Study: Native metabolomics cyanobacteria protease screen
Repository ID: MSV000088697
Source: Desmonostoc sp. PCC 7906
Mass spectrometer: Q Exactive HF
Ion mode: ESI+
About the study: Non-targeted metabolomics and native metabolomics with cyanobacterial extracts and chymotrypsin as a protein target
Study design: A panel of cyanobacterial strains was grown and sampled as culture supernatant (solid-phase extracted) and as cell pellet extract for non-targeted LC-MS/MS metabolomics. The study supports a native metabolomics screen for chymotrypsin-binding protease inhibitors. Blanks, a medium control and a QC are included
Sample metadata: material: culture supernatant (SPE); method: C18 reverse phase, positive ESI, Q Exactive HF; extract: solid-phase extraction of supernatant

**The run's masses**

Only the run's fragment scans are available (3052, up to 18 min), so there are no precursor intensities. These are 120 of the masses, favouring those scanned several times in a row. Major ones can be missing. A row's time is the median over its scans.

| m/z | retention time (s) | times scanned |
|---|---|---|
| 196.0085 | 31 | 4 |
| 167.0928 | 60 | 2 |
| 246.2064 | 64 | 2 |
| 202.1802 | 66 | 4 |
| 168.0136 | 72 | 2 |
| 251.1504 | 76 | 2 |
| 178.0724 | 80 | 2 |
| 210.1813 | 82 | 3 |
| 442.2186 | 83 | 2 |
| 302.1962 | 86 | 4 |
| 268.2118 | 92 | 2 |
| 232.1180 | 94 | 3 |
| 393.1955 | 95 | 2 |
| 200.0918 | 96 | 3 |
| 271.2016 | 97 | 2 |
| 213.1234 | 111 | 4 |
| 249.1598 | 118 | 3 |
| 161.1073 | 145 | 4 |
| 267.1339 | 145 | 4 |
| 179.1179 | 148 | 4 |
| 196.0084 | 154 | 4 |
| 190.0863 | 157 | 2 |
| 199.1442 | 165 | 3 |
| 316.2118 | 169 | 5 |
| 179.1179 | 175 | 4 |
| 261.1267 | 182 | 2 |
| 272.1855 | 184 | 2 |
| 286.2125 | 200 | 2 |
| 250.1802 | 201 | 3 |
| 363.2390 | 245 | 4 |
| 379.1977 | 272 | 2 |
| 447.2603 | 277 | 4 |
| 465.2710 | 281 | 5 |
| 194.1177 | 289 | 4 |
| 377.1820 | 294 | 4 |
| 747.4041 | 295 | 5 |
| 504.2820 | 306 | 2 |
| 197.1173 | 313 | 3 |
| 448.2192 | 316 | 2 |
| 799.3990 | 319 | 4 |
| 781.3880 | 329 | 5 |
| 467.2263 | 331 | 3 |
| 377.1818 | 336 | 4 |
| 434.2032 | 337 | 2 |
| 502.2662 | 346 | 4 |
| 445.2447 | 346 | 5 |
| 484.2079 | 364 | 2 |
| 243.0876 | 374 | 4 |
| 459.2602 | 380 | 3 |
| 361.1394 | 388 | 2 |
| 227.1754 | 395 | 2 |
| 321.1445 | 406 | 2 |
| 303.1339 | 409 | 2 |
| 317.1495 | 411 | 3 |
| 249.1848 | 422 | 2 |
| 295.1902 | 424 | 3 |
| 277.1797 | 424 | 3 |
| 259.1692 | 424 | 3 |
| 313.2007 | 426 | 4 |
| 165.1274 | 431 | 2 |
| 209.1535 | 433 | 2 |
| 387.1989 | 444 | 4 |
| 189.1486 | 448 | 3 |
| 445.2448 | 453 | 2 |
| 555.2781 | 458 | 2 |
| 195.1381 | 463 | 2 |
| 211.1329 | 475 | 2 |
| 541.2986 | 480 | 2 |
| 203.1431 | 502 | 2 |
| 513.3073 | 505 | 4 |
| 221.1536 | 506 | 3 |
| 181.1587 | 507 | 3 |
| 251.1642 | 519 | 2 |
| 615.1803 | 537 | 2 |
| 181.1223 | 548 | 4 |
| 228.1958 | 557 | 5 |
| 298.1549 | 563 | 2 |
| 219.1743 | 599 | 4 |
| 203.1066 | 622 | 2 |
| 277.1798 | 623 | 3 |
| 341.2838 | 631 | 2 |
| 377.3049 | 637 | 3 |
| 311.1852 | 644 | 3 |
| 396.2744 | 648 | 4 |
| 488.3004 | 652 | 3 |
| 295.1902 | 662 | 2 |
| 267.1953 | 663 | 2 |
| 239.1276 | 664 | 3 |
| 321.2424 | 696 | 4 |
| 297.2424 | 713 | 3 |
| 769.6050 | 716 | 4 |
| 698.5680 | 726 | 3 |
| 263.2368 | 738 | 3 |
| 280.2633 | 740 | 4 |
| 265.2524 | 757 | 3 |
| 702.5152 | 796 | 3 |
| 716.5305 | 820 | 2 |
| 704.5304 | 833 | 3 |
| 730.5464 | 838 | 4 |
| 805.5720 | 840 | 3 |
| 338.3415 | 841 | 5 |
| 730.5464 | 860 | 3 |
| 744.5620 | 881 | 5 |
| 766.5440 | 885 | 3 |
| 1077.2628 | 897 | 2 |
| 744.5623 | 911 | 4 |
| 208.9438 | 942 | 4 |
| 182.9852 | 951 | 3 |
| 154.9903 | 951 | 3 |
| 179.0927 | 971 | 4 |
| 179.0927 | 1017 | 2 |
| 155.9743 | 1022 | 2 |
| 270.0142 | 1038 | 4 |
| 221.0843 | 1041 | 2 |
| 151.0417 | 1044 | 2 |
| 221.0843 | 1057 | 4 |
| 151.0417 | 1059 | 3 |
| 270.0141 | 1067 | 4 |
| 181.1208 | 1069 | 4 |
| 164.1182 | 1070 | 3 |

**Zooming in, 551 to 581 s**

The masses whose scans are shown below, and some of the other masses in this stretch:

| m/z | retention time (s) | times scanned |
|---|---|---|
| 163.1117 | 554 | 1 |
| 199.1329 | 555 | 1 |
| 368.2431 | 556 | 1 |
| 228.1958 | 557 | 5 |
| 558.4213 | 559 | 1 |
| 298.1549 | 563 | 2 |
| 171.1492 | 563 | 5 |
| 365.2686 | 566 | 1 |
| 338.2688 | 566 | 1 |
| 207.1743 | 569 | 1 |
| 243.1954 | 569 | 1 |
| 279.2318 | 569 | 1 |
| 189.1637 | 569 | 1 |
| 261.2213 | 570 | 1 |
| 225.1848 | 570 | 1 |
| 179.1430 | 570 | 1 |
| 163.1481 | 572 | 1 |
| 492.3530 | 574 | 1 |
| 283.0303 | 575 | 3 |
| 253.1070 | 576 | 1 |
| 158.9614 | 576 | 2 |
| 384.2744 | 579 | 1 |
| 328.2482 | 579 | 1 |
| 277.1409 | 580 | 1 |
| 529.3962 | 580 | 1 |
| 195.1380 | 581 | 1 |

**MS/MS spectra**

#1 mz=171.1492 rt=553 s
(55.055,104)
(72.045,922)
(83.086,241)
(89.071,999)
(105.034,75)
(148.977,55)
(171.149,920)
Ion C9H19N2O+, likely [M+H]+ of C9H18N2O; structure open. (p = 0.90).
Peak assignments: 55.055 C4H7+; 72.045 C3H6NO+ loss of C6H13N; 83.086 C6H11+ loss of C3H8N2O; 89.071 C3H9N2O+ loss of C6H10; 171.149 C9H19N2O+ (precursor)
Ranked candidates for C9H18N2O [M+H]+: 28% 3-Cyclohexyl-1,1-dimethylurea, CN(C)C(=O)NC1CCCCC1; 72% something else

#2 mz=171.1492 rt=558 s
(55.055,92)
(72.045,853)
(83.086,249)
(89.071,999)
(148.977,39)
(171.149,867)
Ion C9H19N2O+, likely [M+H]+ of C9H18N2O; structure open. (p = 0.91).
Peak assignments: 55.055 C4H7+; 72.045 C3H6NO+ loss of C6H13N; 83.086 C6H11+ loss of C3H8N2O; 89.071 C3H9N2O+ loss of C6H10; 171.149 C9H19N2O+ (precursor)
Ranked candidates for C9H18N2O [M+H]+: 28% 3-Cyclohexyl-1,1-dimethylurea, CN(C)C(=O)NC1CCCCC1; 72% something else

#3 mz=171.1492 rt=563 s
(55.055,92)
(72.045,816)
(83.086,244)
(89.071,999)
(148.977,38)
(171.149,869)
Ion C9H19N2O+, likely [M+H]+ of C9H18N2O; structure open. (p = 0.91).
Peak assignments: 55.055 C4H7+; 72.045 C3H6NO+ loss of C6H13N; 83.086 C6H11+ loss of C3H8N2O; 89.071 C3H9N2O+ loss of C6H10; 171.149 C9H19N2O+ (precursor)
Ranked candidates for C9H18N2O [M+H]+: 28% 3-Cyclohexyl-1,1-dimethylurea, CN(C)C(=O)NC1CCCCC1; 72% something else

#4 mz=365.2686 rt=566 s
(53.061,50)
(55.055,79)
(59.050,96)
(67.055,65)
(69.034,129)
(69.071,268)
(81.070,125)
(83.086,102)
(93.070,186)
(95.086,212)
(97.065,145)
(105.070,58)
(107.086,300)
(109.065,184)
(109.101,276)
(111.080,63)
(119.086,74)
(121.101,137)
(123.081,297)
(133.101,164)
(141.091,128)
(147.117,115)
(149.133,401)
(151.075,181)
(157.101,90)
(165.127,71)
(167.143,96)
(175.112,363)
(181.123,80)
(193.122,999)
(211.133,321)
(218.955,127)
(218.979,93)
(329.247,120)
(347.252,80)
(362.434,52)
Ion C22H37O4+, likely [M+H]+ of C22H36O4; structure open. (p = 0.81).
Peak assignments: 55.055 C4H7+; 59.050 C3H7O+; 67.055 C5H7+; 69.034 C4H5O+; 69.071 C5H9+; 81.070 C6H9+; 83.086 C6H11+; 93.070 C7H9+; 95.086 C7H11+; 97.065 C6H9O+; 105.070 C8H9+; 107.086 C8H11+; 109.065 C7H9O+; 109.101 C8H13+; 111.080 C7H11O+; 119.086 C9H11+; 121.101 C9H13+; 123.081 C8H11O+; 133.101 C10H13+; 141.091 C8H13O2+; 147.117 C11H15+; 149.133 C11H17+; 151.075 C9H11O2+; 157.101 C12H13+; 165.127 C11H17O+; 167.143 C11H19O+; 175.112 C12H15O+; 181.123 C11H17O2+; 193.122 C12H17O2+; 211.133 C12H19O3+

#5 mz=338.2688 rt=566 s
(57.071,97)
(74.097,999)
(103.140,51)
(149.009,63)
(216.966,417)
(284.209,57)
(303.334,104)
Composition C20H36NO3+; not identified further. (p = 0.91).
Peak assignments: 57.071 C4H9+

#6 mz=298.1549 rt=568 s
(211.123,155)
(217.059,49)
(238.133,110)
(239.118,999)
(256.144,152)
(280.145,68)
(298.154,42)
Ion C17H20N3O2+, likely [M+H]+ of C17H19N3O2; structure open. (p = 0.93).
Peak assignments: 211.123 C14H15N2+ loss of C3H5NO2; 239.118 C15H15N2O+ loss of C2H5NO; 256.144 C15H18N3O+ loss of C2H2O; 280.145 C17H18N3O+ loss of H2O; 298.154 C17H20N3O2+ (precursor)

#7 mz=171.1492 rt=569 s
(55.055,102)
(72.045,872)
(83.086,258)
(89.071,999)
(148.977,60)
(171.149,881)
Ion C9H19N2O+, likely [M+H]+ of C9H18N2O; structure open. (p = 0.90).
Peak assignments: 55.055 C4H7+; 72.045 C3H6NO+ loss of C6H13N; 83.086 C6H11+ loss of C3H8N2O; 89.071 C3H9N2O+ loss of C6H10; 171.149 C9H19N2O+ (precursor)
Ranked candidates for C9H18N2O [M+H]+: 28% 3-Cyclohexyl-1,1-dimethylurea, CN(C)C(=O)NC1CCCCC1; 72% something else

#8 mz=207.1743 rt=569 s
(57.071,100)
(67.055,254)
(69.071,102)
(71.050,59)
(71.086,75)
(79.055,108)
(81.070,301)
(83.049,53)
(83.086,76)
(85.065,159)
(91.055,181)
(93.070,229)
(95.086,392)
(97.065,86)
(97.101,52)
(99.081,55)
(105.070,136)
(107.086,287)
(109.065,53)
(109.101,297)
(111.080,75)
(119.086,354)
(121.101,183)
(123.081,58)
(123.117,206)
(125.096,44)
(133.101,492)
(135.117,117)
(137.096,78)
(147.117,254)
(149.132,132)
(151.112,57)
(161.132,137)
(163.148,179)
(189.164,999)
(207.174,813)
Composition C14H23O+; not identified further. (p = 1.00).
Peak assignments: 57.071 C4H9+; 67.055 C5H7+; 69.071 C5H9+; 71.050 C4H7O+; 71.086 C5H11+; 79.055 C6H7+; 81.070 C6H9+; 83.049 C5H7O+; 83.086 C6H11+; 85.065 C5H9O+; 91.055 C7H7+; 93.070 C7H9+; 95.086 C7H11+; 97.065 C6H9O+; 97.101 C7H13+; 99.081 C6H11O+; 105.070 C8H9+; 107.086 C8H11+; 109.065 C7H9O+ loss of C7H14; 109.101 C8H13+ loss of C6H10O; 111.080 C7H11O+ loss of C7H12; 119.086 C9H11+ loss of C5H12O; 121.101 C9H13+ loss of C5H10O; 123.081 C8H11O+ loss of C6H12; 123.117 C9H15+ loss of C5H8O; 125.096 C8H13O+ loss of C6H10; 133.101 C10H13+ loss of C4H10O; 135.117 C10H15+ loss of C4H8O; 137.096 C9H13O+ loss of C5H10; 147.117 C11H15+ loss of C3H8O; 149.132 C11H17+ loss of C3H6O; 151.112 C10H15O+ loss of C4H8; 161.132 C12H17+ loss of C2H6O; 163.148 C12H19+ loss of C2H4O; 189.164 C14H21+ loss of H2O; 207.174 C14H23O+ (precursor)

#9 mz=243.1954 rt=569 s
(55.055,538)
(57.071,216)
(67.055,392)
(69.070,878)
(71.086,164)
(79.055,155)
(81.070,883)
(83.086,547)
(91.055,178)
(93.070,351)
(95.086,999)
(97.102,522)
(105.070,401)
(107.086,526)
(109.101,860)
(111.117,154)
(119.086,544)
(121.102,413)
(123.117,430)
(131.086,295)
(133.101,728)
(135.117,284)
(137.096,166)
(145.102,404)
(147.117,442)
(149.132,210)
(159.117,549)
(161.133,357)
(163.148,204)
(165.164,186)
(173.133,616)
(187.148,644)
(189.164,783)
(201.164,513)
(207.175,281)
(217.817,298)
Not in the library, but it fragments like FA 18:2;O offset by -54.0470 = -C4H6. Ion C14H27O3+, neutral C14H26O3. The formula is firmer than the structure.
Peak assignments: 55.055 C4H7+; 57.071 C4H9+; 67.055 C5H7+; 69.070 C5H9+; 71.086 C5H11+; 79.055 C6H7+; 81.070 C6H9+; 83.086 C6H11+; 91.055 C7H7+; 93.070 C7H9+; 95.086 C7H11+; 97.102 C7H13+; 105.070 C8H9+; 107.086 C8H11+; 109.101 C8H13+; 111.117 C8H15+; 119.086 C9H11+; 121.102 C9H13+; 123.117 C9H15+; 131.086 C10H11+; 133.101 C10H13+; 145.102 C11H13+; 147.117 C11H15+; 149.132 C11H17+; 159.117 C12H15+; 161.133 C12H17+; 163.148 C12H19+; 173.133 C13H17+; 189.164 C14H21+ loss of 3 H2O; 207.175 C14H23O+ loss of 2 H2O

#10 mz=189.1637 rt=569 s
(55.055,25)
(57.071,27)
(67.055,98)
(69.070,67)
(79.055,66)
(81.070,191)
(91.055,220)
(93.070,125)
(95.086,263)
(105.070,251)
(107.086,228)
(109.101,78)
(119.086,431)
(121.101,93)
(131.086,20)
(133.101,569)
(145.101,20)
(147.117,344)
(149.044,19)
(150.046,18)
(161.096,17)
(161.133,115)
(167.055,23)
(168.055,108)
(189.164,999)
Composition C14H21+; not identified further. (p = 1.00).
Peak assignments: 55.055 C4H7+; 57.071 C4H9+; 67.055 C5H7+; 69.070 C5H9+; 79.055 C6H7+; 81.070 C6H9+; 91.055 C7H7+ loss of C7H14; 93.070 C7H9+ loss of C7H12; 95.086 C7H11+ loss of C7H10; 105.070 C8H9+ loss of C6H12; 107.086 C8H11+ loss of C6H10; 109.101 C8H13+ loss of C6H8; 119.086 C9H11+ loss of C5H10; 121.101 C9H13+ loss of C5H8; 133.101 C10H13+ loss of C4H8; 147.117 C11H15+ loss of C3H6; 161.133 C12H17+ loss of C2H4; 189.164 C14H21+ (precursor)

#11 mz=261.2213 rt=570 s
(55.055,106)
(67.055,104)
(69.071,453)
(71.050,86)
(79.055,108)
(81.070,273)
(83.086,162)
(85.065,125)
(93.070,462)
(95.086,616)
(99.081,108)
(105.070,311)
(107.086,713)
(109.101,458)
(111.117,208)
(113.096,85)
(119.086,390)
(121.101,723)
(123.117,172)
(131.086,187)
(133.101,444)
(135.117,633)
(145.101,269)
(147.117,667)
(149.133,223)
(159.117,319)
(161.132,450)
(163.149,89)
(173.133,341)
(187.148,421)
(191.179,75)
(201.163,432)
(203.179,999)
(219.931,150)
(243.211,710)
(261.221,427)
Composition C18H29O+; not identified further. (p = 1.00). Class: Fatty Acyls.
Peak assignments: 55.055 C4H7+; 67.055 C5H7+; 69.071 C5H9+; 71.050 C4H7O+; 79.055 C6H7+; 81.070 C6H9+; 83.086 C6H11+; 85.065 C5H9O+; 93.070 C7H9+; 95.086 C7H11+; 99.081 C6H11O+; 105.070 C8H9+; 107.086 C8H11+; 109.101 C8H13+; 111.117 C8H15+; 113.096 C7H13O+; 119.086 C9H11+; 121.101 C9H13+; 123.117 C9H15+; 131.086 C10H11+; 133.101 C10H13+; 135.117 C10H15+; 145.101 C11H13+; 147.117 C11H15+; 149.133 C11H17+; 159.117 C12H15+; 161.132 C12H17+; 163.149 C12H19+ loss of C6H10O; 173.133 C13H17+ loss of C5H12O; 187.148 C14H19+ loss of C4H10O; 191.179 C14H23+ loss of C4H6O; 201.163 C15H21+ loss of C3H8O; 203.179 C15H23+ loss of C3H6O; 243.211 C18H27+ loss of H2O; 261.221 C18H29O+ (precursor)

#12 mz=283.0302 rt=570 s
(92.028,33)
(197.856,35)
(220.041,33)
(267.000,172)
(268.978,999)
Reads as inorganic or metal-containing ion. (p = 0.65)

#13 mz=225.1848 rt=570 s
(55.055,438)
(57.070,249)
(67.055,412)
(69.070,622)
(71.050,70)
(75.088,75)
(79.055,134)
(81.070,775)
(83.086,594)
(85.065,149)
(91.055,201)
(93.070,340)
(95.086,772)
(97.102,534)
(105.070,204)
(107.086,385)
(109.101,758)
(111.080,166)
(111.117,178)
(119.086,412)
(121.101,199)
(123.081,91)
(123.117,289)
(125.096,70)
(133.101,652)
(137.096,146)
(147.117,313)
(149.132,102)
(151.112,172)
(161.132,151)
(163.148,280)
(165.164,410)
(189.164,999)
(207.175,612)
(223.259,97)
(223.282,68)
Composition C14H25O2+; not identified further. (p = 1.00).
Peak assignments: 55.055 C4H7+; 57.070 C4H9+; 67.055 C5H7+; 69.070 C5H9+; 71.050 C4H7O+; 79.055 C6H7+; 81.070 C6H9+; 83.086 C6H11+; 85.065 C5H9O+; 91.055 C7H7+; 93.070 C7H9+; 95.086 C7H11+; 97.102 C7H13+; 105.070 C8H9+; 107.086 C8H11+; 109.101 C8H13+; 111.080 C7H11O+; 111.117 C8H15+; 119.086 C9H11+; 121.101 C9H13+; 123.081 C8H11O+; 123.117 C9H15+; 125.096 C8H13O+; 137.096 C9H13O+ loss of C5H12O; 147.117 C11H15+; 149.132 C11H17+ loss of C3H8O2; 151.112 C10H15O+ loss of C4H10O; 161.132 C12H17+; 163.148 C12H19+ loss of C2H6O2; 165.164 C12H21+ loss of C2H4O2; 189.164 C14H21+ loss of 2 H2O; 207.175 C14H23O+ loss of H2O

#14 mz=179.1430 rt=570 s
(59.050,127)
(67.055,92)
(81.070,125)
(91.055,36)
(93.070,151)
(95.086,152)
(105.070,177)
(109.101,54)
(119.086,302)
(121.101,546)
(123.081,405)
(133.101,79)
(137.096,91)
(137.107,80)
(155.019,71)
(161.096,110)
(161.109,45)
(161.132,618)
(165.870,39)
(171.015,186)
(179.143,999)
Ion C12H19O+, likely [M+H]+ of C12H18O; structure open. (p = 0.86).
Peak assignments: 59.050 C3H7O+; 67.055 C5H7+; 81.070 C6H9+ loss of C6H10O; 91.055 C7H7+ loss of C5H12O; 93.070 C7H9+ loss of C5H10O; 95.086 C7H11+ loss of C5H8O; 105.070 C8H9+ loss of C4H10O; 109.101 C8H13+ loss of C4H6O; 119.086 C9H11+ loss of C3H8O; 121.101 C9H13+ loss of C3H6O; 123.081 C8H11O+ loss of C4H8; 133.101 C10H13+ loss of C2H6O; 137.096 C9H13O+ loss of C3H6; 161.132 C12H17+ loss of H2O; 179.143 C12H19O+ (precursor)

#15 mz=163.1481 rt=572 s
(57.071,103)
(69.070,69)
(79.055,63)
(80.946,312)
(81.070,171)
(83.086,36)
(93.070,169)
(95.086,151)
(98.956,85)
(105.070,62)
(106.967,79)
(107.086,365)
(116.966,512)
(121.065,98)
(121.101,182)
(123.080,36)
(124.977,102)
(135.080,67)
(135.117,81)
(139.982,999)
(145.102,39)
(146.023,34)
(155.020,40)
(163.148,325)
Composition C12H19+; not identified further. Some main peaks are unassigned, so the spectrum may be mixed.

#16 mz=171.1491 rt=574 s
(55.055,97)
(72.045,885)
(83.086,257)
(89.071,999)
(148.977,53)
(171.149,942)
Ion C9H19N2O+, likely [M+H]+ of C9H18N2O; structure open. (p = 0.91).
Peak assignments: 55.055 C4H7+; 72.045 C3H6NO+ loss of C6H13N; 83.086 C6H11+ loss of C3H8N2O; 89.071 C3H9N2O+ loss of C6H10; 171.149 C9H19N2O+ (precursor)
Ranked candidates for C9H18N2O [M+H]+: 28% 3-Cyclohexyl-1,1-dimethylurea, CN(C)C(=O)NC1CCCCC1; 72% something else

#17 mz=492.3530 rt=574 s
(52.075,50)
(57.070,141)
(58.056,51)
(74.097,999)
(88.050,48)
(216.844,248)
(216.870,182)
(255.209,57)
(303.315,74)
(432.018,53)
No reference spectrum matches. Candidate ion formulas, none certain: C25H50NO8+ 0.22. Low-mass fragments fit 74.097 C4H12N+, 57.070 C4H9+.

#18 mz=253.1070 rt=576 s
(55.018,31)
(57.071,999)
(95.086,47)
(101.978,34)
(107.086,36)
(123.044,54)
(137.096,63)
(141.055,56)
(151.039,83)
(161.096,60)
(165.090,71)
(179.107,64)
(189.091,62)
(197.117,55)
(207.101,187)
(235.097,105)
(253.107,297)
Ion C13H17O5+, likely [M+H]+ of C13H16O5; structure open. (p = 0.94).
Peak assignments: 57.071 C4H9+; 95.086 C7H11+; 123.044 C7H7O2+; 137.096 C9H13O+; 141.055 C7H9O3+; 151.039 C8H7O3+; 161.096 C11H13O+ loss of C2H4O4; 165.090 C10H13O2+ loss of C3H4O3; 179.107 C11H15O2+ loss of C2H2O3; 189.091 C12H13O2+ loss of CH2O2 + H2O; 207.101 C12H15O3+ loss of CH2O2; 235.097 C13H15O4+ loss of H2O; 253.107 C13H17O5+ (precursor)

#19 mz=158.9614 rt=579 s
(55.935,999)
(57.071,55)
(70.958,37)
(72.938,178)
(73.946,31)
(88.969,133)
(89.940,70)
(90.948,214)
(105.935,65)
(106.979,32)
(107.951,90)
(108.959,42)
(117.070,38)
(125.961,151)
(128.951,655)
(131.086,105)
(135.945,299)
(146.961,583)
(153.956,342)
Reads as salt cluster ion. (p = 0.80)

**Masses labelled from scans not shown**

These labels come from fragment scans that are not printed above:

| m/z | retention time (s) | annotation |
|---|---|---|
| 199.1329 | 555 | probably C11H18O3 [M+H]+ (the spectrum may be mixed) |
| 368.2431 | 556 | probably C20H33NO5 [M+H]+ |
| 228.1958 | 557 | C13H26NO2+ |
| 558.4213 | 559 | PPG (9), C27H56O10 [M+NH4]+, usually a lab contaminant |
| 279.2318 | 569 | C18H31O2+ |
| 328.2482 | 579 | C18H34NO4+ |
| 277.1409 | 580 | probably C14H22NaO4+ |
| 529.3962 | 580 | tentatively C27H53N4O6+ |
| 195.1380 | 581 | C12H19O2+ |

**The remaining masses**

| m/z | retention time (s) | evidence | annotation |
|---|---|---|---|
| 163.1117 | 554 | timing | probably [M+H-2H2O]+ of the molecule that gives 199.1329 (C11H18O3) |
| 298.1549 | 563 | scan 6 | probably C17H19N3O2 [M+H]+ |
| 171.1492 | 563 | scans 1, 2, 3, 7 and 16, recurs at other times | probably C9H18N2O [M+H]+ (perhaps background, or a peak's tail) |
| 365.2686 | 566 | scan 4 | probably C22H36O4 [M+H]+ |
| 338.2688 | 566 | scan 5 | C20H36NO3+ |
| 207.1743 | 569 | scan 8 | C14H23O+ |
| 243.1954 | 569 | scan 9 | C14H27O3+ |
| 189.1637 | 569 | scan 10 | C14H21+ |
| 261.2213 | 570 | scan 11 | C18H29O+ |
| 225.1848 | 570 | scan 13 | C14H25O2+ |
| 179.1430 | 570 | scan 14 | probably C12H18O [M+H]+ |
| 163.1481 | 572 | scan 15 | probably C12H19+ (the spectrum may be mixed) |
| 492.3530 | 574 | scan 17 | unknown |
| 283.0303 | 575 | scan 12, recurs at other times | probably an inorganic or metal-containing ion (perhaps background, or a peak's tail) |
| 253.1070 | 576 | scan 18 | probably C13H16O5 [M+H]+ |
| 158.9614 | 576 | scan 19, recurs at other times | probably a salt cluster ion (perhaps background, or a peak's tail) |
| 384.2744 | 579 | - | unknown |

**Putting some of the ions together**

- At 555 s, 2 masses probably come from one molecule, C11H18O3: 199.1329 [M+H]+ and 163.1117 [M+H-2H2O]+.